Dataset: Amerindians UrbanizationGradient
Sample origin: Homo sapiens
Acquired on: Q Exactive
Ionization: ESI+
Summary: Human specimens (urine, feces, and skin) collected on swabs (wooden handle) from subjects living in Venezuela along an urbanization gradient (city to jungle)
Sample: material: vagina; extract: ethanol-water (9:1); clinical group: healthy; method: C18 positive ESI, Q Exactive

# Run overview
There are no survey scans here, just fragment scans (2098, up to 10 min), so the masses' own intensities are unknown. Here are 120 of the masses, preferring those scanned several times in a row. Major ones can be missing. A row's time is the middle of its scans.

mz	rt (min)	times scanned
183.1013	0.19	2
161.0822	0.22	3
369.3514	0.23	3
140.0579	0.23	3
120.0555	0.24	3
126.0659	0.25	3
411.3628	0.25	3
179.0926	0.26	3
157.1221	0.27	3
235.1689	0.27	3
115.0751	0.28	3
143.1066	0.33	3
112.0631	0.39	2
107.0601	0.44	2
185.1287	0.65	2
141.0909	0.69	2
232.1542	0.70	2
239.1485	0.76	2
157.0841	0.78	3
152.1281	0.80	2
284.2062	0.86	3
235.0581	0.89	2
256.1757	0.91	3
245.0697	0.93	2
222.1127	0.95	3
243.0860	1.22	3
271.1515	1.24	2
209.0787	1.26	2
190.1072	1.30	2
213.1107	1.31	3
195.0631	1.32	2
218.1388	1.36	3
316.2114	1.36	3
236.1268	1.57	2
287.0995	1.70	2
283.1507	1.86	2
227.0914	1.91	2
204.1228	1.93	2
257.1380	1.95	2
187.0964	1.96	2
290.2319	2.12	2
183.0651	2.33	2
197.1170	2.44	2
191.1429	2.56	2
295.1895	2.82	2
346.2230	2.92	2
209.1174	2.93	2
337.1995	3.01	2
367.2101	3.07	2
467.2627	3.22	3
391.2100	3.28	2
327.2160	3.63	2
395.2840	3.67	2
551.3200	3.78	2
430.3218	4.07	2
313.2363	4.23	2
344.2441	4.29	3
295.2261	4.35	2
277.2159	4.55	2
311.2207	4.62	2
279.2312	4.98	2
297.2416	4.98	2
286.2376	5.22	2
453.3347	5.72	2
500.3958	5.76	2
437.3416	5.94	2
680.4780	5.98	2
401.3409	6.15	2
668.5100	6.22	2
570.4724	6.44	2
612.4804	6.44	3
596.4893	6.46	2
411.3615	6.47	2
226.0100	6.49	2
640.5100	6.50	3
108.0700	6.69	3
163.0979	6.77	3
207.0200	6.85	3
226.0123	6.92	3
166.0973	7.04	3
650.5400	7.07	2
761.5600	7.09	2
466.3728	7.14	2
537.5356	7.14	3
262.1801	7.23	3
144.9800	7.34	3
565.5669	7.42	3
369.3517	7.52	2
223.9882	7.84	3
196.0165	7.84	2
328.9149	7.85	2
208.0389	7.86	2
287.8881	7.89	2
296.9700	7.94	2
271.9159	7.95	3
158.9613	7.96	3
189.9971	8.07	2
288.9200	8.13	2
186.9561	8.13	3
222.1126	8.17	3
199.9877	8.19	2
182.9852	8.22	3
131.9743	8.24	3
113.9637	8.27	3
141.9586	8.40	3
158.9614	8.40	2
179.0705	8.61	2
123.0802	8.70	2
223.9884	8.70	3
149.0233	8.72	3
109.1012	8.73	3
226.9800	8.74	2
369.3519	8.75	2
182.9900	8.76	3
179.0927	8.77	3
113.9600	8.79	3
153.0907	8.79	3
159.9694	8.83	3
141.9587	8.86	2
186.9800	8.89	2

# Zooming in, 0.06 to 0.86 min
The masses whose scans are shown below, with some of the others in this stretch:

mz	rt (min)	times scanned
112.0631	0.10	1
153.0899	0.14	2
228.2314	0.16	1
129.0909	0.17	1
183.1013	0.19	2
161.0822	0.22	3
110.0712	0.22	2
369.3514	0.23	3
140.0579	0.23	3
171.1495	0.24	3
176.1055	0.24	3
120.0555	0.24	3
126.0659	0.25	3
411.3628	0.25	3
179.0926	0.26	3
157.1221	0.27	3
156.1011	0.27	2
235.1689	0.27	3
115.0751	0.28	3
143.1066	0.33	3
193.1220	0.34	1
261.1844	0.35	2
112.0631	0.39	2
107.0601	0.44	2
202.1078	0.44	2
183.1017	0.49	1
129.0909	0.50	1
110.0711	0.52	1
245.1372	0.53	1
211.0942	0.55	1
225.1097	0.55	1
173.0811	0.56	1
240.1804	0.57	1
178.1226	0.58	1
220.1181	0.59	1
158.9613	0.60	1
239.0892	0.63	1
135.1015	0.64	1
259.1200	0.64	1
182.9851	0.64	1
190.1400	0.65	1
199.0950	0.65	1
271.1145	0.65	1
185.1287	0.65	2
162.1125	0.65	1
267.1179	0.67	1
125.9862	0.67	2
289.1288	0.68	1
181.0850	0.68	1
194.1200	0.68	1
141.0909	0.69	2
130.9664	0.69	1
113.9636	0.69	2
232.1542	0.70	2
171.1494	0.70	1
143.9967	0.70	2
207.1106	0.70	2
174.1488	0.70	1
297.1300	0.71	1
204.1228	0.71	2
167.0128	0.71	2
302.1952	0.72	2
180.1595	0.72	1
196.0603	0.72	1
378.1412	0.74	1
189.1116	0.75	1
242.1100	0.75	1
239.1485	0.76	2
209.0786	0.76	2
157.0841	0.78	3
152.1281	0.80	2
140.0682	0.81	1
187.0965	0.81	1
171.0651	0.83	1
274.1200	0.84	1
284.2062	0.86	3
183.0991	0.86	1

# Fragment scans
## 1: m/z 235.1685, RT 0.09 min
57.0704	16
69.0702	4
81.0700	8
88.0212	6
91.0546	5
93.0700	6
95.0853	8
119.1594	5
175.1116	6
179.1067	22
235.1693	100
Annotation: [M+H]+ of C15H22O2; probably 3,5-Ditert-butyl-4-hydroxybenzaldehyde, CC(C)(C)c1cc(C=O)cc(C(C)(C)C)c1O or a near isomer.
Peaks:
m/z 57.0704 C4H9+ (C11H14O2 lost)
m/z 69.0702 C5H9+ (C10H14O2 lost)
m/z 81.0700 C6H9+ (C9H14O2 lost)
m/z 91.0546 C7H7+ (C8H16O2 lost)
m/z 93.0700 C7H9+ (C8H14O2 lost)
m/z 95.0853 C7H11+ (C8H12O2 lost)
m/z 175.1116 C12H15O+ (C3H8O lost)
m/z 179.1067 C11H15O2+ (C4H8 lost)
m/z 235.1693 C15H23O2+ (precursor)
Chance of each structure for C15H22O2 [M+H]+:
48% 3,5-Ditert-butyl-4-hydroxybenzaldehyde, CC(C)(C)c1cc(C=O)cc(C(C)(C)C)c1O
9% 3,5-Di-tert-butylsalicylaldehyde, CC(C)(C)c1cc(C=O)c(O)c(C(C)(C)C)c1
43% not listed

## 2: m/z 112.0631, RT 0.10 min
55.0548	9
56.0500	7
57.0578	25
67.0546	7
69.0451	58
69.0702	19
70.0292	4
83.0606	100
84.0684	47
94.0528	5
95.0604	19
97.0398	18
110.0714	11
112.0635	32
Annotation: Mass differences fit CO to 84.0684. Low-mass fragments fit 97.0398 C4H5N2O+, 95.0604 C5H7N2+, 83.0606 C4H7N2+, 69.0451 C3H5N2+, 67.0546 C5H7+, 56.0500 C3H6N+, 55.0548 C4H7+. Formula: undetermined. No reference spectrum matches.

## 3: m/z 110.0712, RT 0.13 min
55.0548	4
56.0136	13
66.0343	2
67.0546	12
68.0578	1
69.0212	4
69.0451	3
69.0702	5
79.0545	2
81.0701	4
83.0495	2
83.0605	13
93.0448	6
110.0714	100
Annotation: Likely formula C5H7N3 ([M+H]+, ion C5H8N3+).

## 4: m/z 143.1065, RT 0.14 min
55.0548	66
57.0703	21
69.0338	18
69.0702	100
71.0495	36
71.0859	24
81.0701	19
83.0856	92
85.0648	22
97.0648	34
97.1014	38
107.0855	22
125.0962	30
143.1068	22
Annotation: Likely formula C8H14O2 ([M+H]+, ion C8H15O2+).
Peaks:
m/z 55.0548 C4H7+ (C4H8O2 lost)
m/z 57.0703 C4H9+ (C4H6O2 lost)
m/z 69.0338 C4H5O+ (C4H10O lost)
m/z 69.0702 C5H9+ (C3H6O2 lost)
m/z 71.0495 C4H7O+ (C4H8O lost)
m/z 71.0859 C5H11+ (C3H4O2 lost)
m/z 81.0701 C6H9+ (C2H6O2 lost)
m/z 83.0856 C6H11+ (C2H4O2 lost)
m/z 85.0648 C5H9O+ (C3H6O lost)
m/z 97.0648 C6H9O+ (C2H6O lost)
m/z 97.1014 C7H13+ (CH2O2 lost)
m/z 107.0855 C8H11+ (2 H2O lost)
m/z 143.1068 C8H15O2+ (precursor)
Chance of each structure for C8H14O2 [M+H]+:
10% CCCC1CCCC(=O)O1
90% not listed

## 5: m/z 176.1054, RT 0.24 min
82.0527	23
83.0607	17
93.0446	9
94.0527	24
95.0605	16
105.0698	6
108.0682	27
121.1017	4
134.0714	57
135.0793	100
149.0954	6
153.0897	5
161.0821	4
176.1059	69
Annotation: Low-mass fragments fit 105.0698 C8H9+. Formula: undetermined. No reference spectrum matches.

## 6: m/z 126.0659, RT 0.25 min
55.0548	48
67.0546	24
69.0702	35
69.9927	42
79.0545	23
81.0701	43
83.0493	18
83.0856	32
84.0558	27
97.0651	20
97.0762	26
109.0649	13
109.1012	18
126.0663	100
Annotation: The ion is C5H8N3O+. This scan alone may not settle the call.

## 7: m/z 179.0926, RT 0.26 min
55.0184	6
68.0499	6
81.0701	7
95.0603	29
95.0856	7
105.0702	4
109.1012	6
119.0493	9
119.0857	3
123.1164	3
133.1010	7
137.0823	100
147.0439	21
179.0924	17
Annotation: Likely formula C8H10N4O ([M+H]+, ion C8H11N4O+). This scan alone may not settle the call.
Peaks:
m/z 55.0184 C3H3O+ (C5H8N4 lost)
m/z 68.0499 C4H6N+ (C4H5N3O lost)
m/z 81.0701 C6H9+ (C2H2N4O lost)
m/z 95.0603 C5H7N2+ (C3H4N2O lost)
m/z 137.0823 C6H9N4+ (C2H2O lost)
m/z 179.0924 C8H11N4O+ (precursor)

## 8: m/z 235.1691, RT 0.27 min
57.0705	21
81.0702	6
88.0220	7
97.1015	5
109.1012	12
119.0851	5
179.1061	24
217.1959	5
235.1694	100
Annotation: [M+H]+ of C15H22O2; probably 3,5-Ditert-butyl-4-hydroxybenzaldehyde, CC(C)(C)c1cc(C=O)cc(C(C)(C)C)c1O or a near isomer.
Peaks:
m/z 57.0705 C4H9+ (C11H14O2 lost)
m/z 81.0702 C6H9+ (C9H14O2 lost)
m/z 97.1015 C7H13+ (C8H10O2 lost)
m/z 109.1012 C8H13+ (C7H10O2 lost)
m/z 119.0851 C9H11+ (C6H12O2 lost)
m/z 179.1061 C11H15O2+ (C4H8 lost)
m/z 235.1694 C15H23O2+ (precursor)
Chance of each structure for C15H22O2 [M+H]+:
49% 3,5-Ditert-butyl-4-hydroxybenzaldehyde, CC(C)(C)c1cc(C=O)cc(C(C)(C)C)c1O
9% 3,5-Di-tert-butylsalicylaldehyde, CC(C)(C)c1cc(C=O)c(O)c(C(C)(C)C)c1
42% not listed

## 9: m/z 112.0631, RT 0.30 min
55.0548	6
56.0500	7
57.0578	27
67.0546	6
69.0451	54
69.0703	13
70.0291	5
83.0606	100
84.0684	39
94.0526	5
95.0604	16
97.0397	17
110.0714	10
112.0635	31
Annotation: Mass differences fit CO to 84.0684. Low-mass fragments fit 97.0397 C4H5N2O+, 95.0604 C5H7N2+, 83.0606 C4H7N2+, 70.0291 C3H4NO+, 69.0451 C3H5N2+, 67.0546 C5H7+, 56.0500 C3H6N+, 55.0548 C4H7+. Formula: undetermined. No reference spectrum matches.

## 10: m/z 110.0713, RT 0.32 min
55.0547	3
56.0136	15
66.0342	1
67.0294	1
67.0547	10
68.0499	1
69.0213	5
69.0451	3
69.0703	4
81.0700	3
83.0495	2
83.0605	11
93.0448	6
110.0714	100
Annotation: Likely formula C5H7N3 ([M+H]+, ion C5H8N3+).

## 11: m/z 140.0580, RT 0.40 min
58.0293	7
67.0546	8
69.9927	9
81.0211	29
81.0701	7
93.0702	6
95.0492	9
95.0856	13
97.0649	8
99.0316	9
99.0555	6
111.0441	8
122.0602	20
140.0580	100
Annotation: Low-mass fragments fit 99.0555 C4H7N2O+, 67.0546 C5H7+. Formula: undetermined. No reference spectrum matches.

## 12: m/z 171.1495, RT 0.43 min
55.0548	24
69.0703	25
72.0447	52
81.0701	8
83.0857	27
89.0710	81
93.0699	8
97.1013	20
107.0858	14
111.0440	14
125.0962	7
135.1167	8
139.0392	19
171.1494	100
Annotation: [M+H]+ of C9H18N2O; best candidate, uncertain: 3-Cyclohexyl-1,1-dimethylurea, CN(C)C(=O)NC1CCCCC1.
Peaks:
m/z 55.0548 C4H7+ (C5H12N2O lost)
m/z 69.0703 C5H9+ (C4H10N2O lost)
m/z 72.0447 C3H6NO+ (C6H13N lost)
m/z 81.0701 C6H9+ (C3H10N2O lost)
m/z 83.0857 C6H11+ (C3H8N2O lost)
m/z 89.0710 C3H9N2O+ (C6H10 lost)
m/z 93.0699 C7H9+
m/z 97.1013 C7H13+ (C2H6N2O lost)
m/z 107.0858 C8H11+
m/z 171.1494 C9H19N2O+ (precursor)
Chance of each structure for C9H18N2O [M+H]+:
58% 3-Cyclohexyl-1,1-dimethylurea, CN(C)C(=O)NC1CCCCC1
42% not listed

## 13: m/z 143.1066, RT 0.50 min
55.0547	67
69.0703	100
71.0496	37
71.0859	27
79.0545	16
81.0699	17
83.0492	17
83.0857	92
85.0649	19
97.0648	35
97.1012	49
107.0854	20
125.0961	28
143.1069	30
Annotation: Likely formula C8H14O2 ([M+H]+, ion C8H15O2+).
Peaks:
m/z 55.0547 C4H7+ (C4H8O2 lost)
m/z 69.0703 C5H9+ (C3H6O2 lost)
m/z 71.0496 C4H7O+ (C4H8O lost)
m/z 71.0859 C5H11+ (C3H4O2 lost)
m/z 79.0545 C6H7+
m/z 81.0699 C6H9+ (C2H6O2 lost)
m/z 83.0492 C5H7O+ (C3H8O lost)
m/z 83.0857 C6H11+ (C2H4O2 lost)
m/z 85.0649 C5H9O+ (C3H6O lost)
m/z 97.0648 C6H9O+ (C2H6O lost)
m/z 97.1012 C7H13+ (CH2O2 lost)
m/z 107.0854 C8H11+ (2 H2O lost)
m/z 143.1069 C8H15O2+ (precursor)
Chance of each structure for C8H14O2 [M+H]+:
10% CCCC1CCCC(=O)O1
90% not listed

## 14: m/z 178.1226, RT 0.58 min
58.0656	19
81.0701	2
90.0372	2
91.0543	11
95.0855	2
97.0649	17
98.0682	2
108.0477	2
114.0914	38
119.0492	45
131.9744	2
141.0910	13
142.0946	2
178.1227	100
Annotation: [M]+ of C11H16NO; best candidate, uncertain: trimethyl(phenacyl)azanium, C[N+](C)(C)CC(=O)c1ccccc1.
Peaks:
m/z 58.0656 C3H8N+ (C8H8O lost)
m/z 91.0543 C7H7+ (C4H9NO lost)
m/z 97.0649 C6H9O+ (C5H7N lost)
m/z 114.0914 C6H12NO+ (C5H4 lost)
m/z 119.0492 C8H7O+ (C3H9N lost)
m/z 178.1227 C11H16NO+ (precursor)
Chance of each structure for C11H16NO [M]+:
66% trimethyl(phenacyl)azanium, C[N+](C)(C)CC(=O)c1ccccc1
34% not listed

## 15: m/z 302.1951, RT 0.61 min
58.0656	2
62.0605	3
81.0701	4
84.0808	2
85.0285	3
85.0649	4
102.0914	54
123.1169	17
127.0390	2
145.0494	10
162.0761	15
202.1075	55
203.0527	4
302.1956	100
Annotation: [M+H]+ of C15H27NO5; best candidate, uncertain: CC1(C)CC(O)CC(C)(C)N1CCOC(=O)CCC(=O)O.
Peaks:
m/z 62.0605 C2H8NO+
m/z 81.0701 C6H9+
m/z 85.0285 C4H5O2+
m/z 85.0649 C5H9O+
m/z 102.0914 C5H12NO+
m/z 123.1169 C9H15+ (C6H13NO5 lost)
m/z 145.0494 C6H9O4+ (C9H19NO lost)
m/z 162.0761 C6H12NO4+ (C9H16O lost)
m/z 202.1075 C9H16NO4+ (C6H12O lost)
m/z 302.1956 C15H28NO5+ (precursor)
Chance of each structure for C15H27NO5 [M+H]+:
51% CC1(C)CC(O)CC(C)(C)N1CCOC(=O)CCC(=O)O
49% not listed

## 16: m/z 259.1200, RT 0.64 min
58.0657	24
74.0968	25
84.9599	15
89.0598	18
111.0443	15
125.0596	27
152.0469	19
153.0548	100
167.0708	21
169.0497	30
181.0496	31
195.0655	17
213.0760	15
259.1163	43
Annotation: Low-mass fragments fit 89.0598 C4H9O2+, 74.0968 C4H12N+, 58.0657 C3H8N+. Possible markers: 89.0598 (polyethylene glycol unit). Formula: undetermined. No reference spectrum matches.

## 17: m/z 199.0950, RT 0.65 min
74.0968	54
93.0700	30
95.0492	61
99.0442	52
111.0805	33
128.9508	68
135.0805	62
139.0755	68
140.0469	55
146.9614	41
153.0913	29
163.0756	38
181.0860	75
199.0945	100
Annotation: Low-mass fragments fit 93.0700 C7H9+. Formula: undetermined. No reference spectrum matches.

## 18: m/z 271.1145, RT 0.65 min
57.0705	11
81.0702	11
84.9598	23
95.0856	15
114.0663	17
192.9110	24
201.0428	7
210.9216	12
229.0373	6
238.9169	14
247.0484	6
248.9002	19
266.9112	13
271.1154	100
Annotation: Low-mass fragments fit 95.0856 C7H11+, 81.0702 C6H9+, 57.0705 C4H9+. Formula: undetermined. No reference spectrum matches.

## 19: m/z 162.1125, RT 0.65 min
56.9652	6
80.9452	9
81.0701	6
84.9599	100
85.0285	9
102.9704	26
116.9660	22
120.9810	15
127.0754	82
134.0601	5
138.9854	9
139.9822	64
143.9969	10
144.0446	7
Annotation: Likely formula C7H12O3 ([M+NH4]+, ion C7H16NO3+). Some main peaks are unassigned, so the spectrum may be mixed.

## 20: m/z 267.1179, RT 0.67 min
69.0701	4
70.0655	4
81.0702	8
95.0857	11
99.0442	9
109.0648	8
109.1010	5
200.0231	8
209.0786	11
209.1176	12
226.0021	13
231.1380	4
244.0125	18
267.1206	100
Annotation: Low-mass fragments fit 109.1010 C8H13+, 95.0857 C7H11+, 81.0702 C6H9+, 70.0655 C4H8N+, 69.0701 C5H9+. Possible markers: 70.0655 (proline immonium). Formula: undetermined. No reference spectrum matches.

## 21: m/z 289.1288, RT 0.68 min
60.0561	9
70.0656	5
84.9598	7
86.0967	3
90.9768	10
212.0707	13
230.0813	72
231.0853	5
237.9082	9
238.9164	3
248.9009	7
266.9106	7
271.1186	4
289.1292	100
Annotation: Best ion formula, uncertain: C14H17N4O3+.
Peaks:
m/z 70.0656 C4H8N+
m/z 86.0967 C5H12N+
m/z 212.0707 C13H10NO2+ (CH7N3O lost)
m/z 230.0813 C13H12NO3+ (CH5N3 lost)
m/z 271.1186 C14H15N4O2+ (H2O lost)
m/z 289.1292 C14H17N4O3+ (precursor)

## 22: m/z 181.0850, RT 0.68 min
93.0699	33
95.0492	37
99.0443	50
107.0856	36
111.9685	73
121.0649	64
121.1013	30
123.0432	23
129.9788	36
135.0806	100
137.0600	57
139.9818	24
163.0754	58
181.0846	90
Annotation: Mass differences fit H2O to 163.0754, CH2O2 to 135.0806, C2H4O2 to 121.0649, C2H2O3 to 107.0856. Low-mass fragments fit 107.0856 C8H11+, 93.0699 C7H9+. Formula: undetermined. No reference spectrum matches.

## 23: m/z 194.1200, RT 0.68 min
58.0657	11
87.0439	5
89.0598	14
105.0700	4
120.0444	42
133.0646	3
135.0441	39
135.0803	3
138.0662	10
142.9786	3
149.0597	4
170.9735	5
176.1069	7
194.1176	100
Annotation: Likely formula C11H15NO2 ([M+H]+, ion C11H16NO2+).
Peaks:
m/z 58.0657 C3H8N+ (C8H8O2 lost)
m/z 87.0439 C4H7O2+ (C7H9N lost)
m/z 105.0700 C8H9+ (C3H7NO2 lost)
m/z 120.0444 C7H6NO+ (C4H10O lost)
m/z 133.0646 C9H9O+ (C2H7NO lost)
m/z 135.0441 C8H7O2+ (C3H9N lost)
m/z 135.0803 C9H11O+ (C2H5NO lost)
m/z 149.0597 C9H9O2+ (C2H7N lost)
m/z 176.1069 C11H14NO+ (H2O lost)
m/z 194.1176 C11H16NO2+ (precursor)

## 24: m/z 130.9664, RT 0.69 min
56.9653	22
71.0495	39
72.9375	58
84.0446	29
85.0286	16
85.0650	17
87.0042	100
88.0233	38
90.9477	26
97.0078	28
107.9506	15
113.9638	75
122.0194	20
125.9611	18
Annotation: Likely iron adduct ion: FeC2H5NO2+.

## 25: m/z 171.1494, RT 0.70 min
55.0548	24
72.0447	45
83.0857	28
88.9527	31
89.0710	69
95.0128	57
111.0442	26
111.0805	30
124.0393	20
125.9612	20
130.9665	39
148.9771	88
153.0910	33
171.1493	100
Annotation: Best ion formula, uncertain: C9H19N2O+. Some main peaks are unassigned, so the spectrum may be mixed.

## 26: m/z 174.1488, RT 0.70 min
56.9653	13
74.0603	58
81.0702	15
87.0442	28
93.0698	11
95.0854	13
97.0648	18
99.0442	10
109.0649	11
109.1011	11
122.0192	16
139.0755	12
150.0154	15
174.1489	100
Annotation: Tentatively CC1(C)CC(O)CC(C)(C)N1O or a related isomer (C9H19NO2, [M+H]+).
Peaks:
m/z 74.0603 C3H8NO+ (C6H12O lost)
m/z 81.0702 C6H9+
m/z 87.0442 C4H7O2+ (C5H13N lost)
m/z 93.0698 C7H9+
m/z 95.0854 C7H11+
m/z 97.0648 C6H9O+
m/z 109.1011 C8H13+
m/z 174.1489 C9H20NO2+ (precursor)
Chance of each structure for C9H19NO2 [M+H]+:
37% CC1(C)CC(O)CC(C)(C)N1O
63% not listed

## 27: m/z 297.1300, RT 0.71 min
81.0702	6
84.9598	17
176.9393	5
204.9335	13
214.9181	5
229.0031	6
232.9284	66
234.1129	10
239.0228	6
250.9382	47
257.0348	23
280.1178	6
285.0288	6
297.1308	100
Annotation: Low-mass fragments fit 81.0702 C6H9+. Formula: undetermined. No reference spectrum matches.

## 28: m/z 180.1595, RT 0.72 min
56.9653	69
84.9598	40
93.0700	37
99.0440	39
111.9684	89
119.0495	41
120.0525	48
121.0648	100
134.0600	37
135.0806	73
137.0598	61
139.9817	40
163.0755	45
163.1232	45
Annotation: Best ion formula, uncertain: C8H22NO3+. Another ion of the same compound would help confirm this. Some main peaks are unassigned, so the spectrum may be mixed.

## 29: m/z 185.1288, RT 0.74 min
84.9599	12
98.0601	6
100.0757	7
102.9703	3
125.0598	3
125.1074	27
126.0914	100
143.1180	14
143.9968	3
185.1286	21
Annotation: [M+H]+ of C9H16N2O2, probably N-[3-(2-oxopyrrolidin-1-yl)propyl]acetamide, CC(=O)NCCCN1CCCC1=O. Class: Pyrrolidines.
Peaks:
m/z 98.0601 C5H8NO+ (C4H9NO lost)
m/z 100.0757 C5H10NO+ (C4H7NO lost)
m/z 126.0914 C7H12NO+ (*CCCN1CCCC1=O)
m/z 143.1180 C7H15N2O+ (C2H2O lost)
m/z 185.1286 C9H17N2O2+ (precursor)
Chance of each structure for C9H16N2O2 [M+H]+:
74% N-[3-(2-oxopyrrolidin-1-yl)propyl]acetamide, CC(=O)NCCCN1CCCC1=O
26% not listed

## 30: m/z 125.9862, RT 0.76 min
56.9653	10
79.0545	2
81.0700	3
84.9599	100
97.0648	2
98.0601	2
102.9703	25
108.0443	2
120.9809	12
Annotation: Likely calcium adduct ion: CaC3H4NO2+.

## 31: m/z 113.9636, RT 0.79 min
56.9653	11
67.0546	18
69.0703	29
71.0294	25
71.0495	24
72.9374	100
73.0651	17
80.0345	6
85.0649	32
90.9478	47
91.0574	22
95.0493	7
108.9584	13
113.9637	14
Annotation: Likely iron adduct ion: FeC2H4NO+. This scan alone may not settle the call.

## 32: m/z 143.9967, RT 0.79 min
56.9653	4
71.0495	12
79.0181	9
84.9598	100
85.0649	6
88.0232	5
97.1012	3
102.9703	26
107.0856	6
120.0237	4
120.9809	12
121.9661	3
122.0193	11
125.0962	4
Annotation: Likely calcium adduct ion: CaC3H6NO3+.

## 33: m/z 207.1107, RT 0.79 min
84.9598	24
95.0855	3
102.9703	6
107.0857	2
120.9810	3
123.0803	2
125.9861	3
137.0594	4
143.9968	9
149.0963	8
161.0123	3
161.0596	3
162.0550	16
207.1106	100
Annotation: Comes out with scan 29, and the two masses fit one molecule, C9H16N2O2, as [M+H]+ there and [M+Na]+ here. The ion is then C9H16N2NaO2+.

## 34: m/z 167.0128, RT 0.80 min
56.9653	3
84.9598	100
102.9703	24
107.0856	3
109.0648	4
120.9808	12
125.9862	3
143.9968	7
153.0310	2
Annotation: Likely inorganic or metal-containing ion.

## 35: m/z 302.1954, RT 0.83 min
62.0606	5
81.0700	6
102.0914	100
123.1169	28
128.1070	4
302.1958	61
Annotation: [M+H]+ of C15H27NO5; best candidate, uncertain: CC1(C)CC(OC(=O)CCC(=O)O)CC(C)(C)N1CCO.
Peaks:
m/z 62.0606 C2H8NO+
m/z 81.0700 C6H9+
m/z 102.0914 C5H12NO+
m/z 123.1169 C9H15+ (C6H13NO5 lost)
m/z 128.1070 C7H14NO+ (C8H14O4 lost)
m/z 302.1958 C15H28NO5+ (precursor)
Chance of each structure for C15H27NO5 [M+H]+:
65% CC1(C)CC(OC(=O)CCC(=O)O)CC(C)(C)N1CCO
5% CC1(C)CC(O)CC(C)(C)N1CCOC(=O)CCC(=O)O
4% CCON1C(C)(C)CC(OC(=O)CCC(=O)O)CC1(C)C
3% CC(O)N1C(C)(C)CC(OC(=O)CCC(=O)O)CC1(C)C
23% not listed

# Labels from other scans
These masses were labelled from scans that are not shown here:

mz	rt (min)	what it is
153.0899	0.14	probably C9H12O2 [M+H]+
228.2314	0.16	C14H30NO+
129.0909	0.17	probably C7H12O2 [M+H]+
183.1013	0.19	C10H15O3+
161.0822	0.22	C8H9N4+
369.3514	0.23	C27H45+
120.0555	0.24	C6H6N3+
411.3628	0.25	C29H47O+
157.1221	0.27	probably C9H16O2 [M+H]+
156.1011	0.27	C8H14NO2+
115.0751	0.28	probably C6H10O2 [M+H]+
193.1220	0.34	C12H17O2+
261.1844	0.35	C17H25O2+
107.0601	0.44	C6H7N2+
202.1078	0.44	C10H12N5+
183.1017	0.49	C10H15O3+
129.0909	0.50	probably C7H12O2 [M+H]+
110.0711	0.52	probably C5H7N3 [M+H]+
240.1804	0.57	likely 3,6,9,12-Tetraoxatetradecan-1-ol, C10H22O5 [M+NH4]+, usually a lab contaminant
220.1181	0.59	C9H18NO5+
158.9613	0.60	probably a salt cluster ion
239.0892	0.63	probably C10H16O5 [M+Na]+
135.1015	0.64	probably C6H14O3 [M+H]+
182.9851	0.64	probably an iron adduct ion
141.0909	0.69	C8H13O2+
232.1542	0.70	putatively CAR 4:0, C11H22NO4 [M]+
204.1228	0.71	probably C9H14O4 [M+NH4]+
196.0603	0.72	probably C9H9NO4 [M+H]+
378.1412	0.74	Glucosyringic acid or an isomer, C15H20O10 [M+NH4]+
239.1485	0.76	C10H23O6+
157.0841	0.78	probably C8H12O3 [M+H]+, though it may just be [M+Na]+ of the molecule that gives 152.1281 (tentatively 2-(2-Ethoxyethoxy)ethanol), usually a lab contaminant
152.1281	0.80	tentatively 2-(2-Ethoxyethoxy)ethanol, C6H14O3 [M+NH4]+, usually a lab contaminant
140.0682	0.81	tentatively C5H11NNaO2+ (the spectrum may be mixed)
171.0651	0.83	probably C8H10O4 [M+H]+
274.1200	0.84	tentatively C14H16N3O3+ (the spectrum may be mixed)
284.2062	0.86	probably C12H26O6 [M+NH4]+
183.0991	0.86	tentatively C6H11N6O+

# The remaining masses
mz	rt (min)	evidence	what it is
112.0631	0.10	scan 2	not assigned
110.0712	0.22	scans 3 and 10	probably C5H7N3 [M+H]+
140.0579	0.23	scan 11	not assigned
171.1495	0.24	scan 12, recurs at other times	tentatively 3-Cyclohexyl-1,1-dimethylurea, C9H18N2O [M+H]+ (perhaps background, or a peak's tail)
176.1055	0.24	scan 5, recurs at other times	not assigned (perhaps background, or a peak's tail)
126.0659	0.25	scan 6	probably C5H8N3O+
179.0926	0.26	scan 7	probably C8H10N4O [M+H]+
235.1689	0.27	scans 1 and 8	likely 3,5-Ditert-butyl-4-hydroxybenzaldehyde or an isomer, C15H22O2 [M+H]+, usually a lab contaminant
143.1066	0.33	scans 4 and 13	probably C8H14O2 [M+H]+
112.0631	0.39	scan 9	not assigned
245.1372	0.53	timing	probably [M+Na]+ of the molecule that gives 240.1804 (likely 3,6,9,12-Tetraoxatetradecan-1-ol), usually a lab contaminant
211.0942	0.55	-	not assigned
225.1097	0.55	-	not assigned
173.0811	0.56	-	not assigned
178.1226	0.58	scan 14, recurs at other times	tentatively trimethyl(phenacyl)azanium, C11H16NO [M]+ (perhaps background, or a peak's tail)
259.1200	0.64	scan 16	not assigned
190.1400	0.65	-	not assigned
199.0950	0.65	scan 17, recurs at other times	not assigned (perhaps background, or a peak's tail)
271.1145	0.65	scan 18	not assigned
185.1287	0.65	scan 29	likely N-[3-(2-oxopyrrolidin-1-yl)propyl]acetamide, C9H16N2O2 [M+H]+
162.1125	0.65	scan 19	probably C7H12O3 [M+NH4]+ (the spectrum may be mixed)
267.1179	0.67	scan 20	not assigned
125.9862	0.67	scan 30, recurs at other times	probably a calcium adduct ion (perhaps background, or a peak's tail)
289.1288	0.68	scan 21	tentatively C14H17N4O3+
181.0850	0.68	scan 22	not assigned
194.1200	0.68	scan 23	probably C11H15NO2 [M+H]+
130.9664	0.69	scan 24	probably an iron adduct ion
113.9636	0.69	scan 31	probably an iron adduct ion
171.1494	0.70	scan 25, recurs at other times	tentatively C9H19N2O+ (the spectrum may be mixed) (perhaps background, or a peak's tail)
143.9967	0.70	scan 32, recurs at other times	probably a calcium adduct ion (perhaps background, or a peak's tail)
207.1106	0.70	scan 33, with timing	probably [M+Na]+ of the molecule that gives 185.1287 (likely N-[3-(2-oxopyrrolidin-1-yl)propyl]acetamide)
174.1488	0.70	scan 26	tentatively CC1(C)CC(O)CC(C)(C)N1O or an isomer, C9H19NO2 [M+H]+
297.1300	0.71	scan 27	not assigned
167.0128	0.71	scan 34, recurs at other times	probably an inorganic or metal-containing ion (perhaps background, or a peak's tail)
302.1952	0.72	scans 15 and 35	tentatively CC1(C)CC(O)CC(C)(C)N1CCOC(=O)CCC(=O)O, C15H27NO5 [M+H]+, usually a lab contaminant
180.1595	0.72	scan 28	tentatively C8H22NO3+ (the spectrum may be mixed)
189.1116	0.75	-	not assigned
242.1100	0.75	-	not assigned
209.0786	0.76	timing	probably [M+Na]+ of the molecule that gives 204.1228 (C9H14O4)
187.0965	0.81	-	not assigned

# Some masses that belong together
- At 0.57 min, 2 masses probably come from one molecule, likely 3,6,9,12-Tetraoxatetradecan-1-ol (C10H22O5), usually a lab contaminant: 240.1804 [M+NH4]+ and 245.1372 [M+Na]+.
- At 0.65 min, 2 masses probably come from one molecule, likely N-[3-(2-oxopyrrolidin-1-yl)propyl]acetamide (C9H16N2O2): 185.1287 [M+H]+ and 207.1106 [M+Na]+.
- At 0.71 min, 2 masses probably come from one molecule, C9H14O4: 204.1228 [M+NH4]+ and 209.0786 [M+Na]+.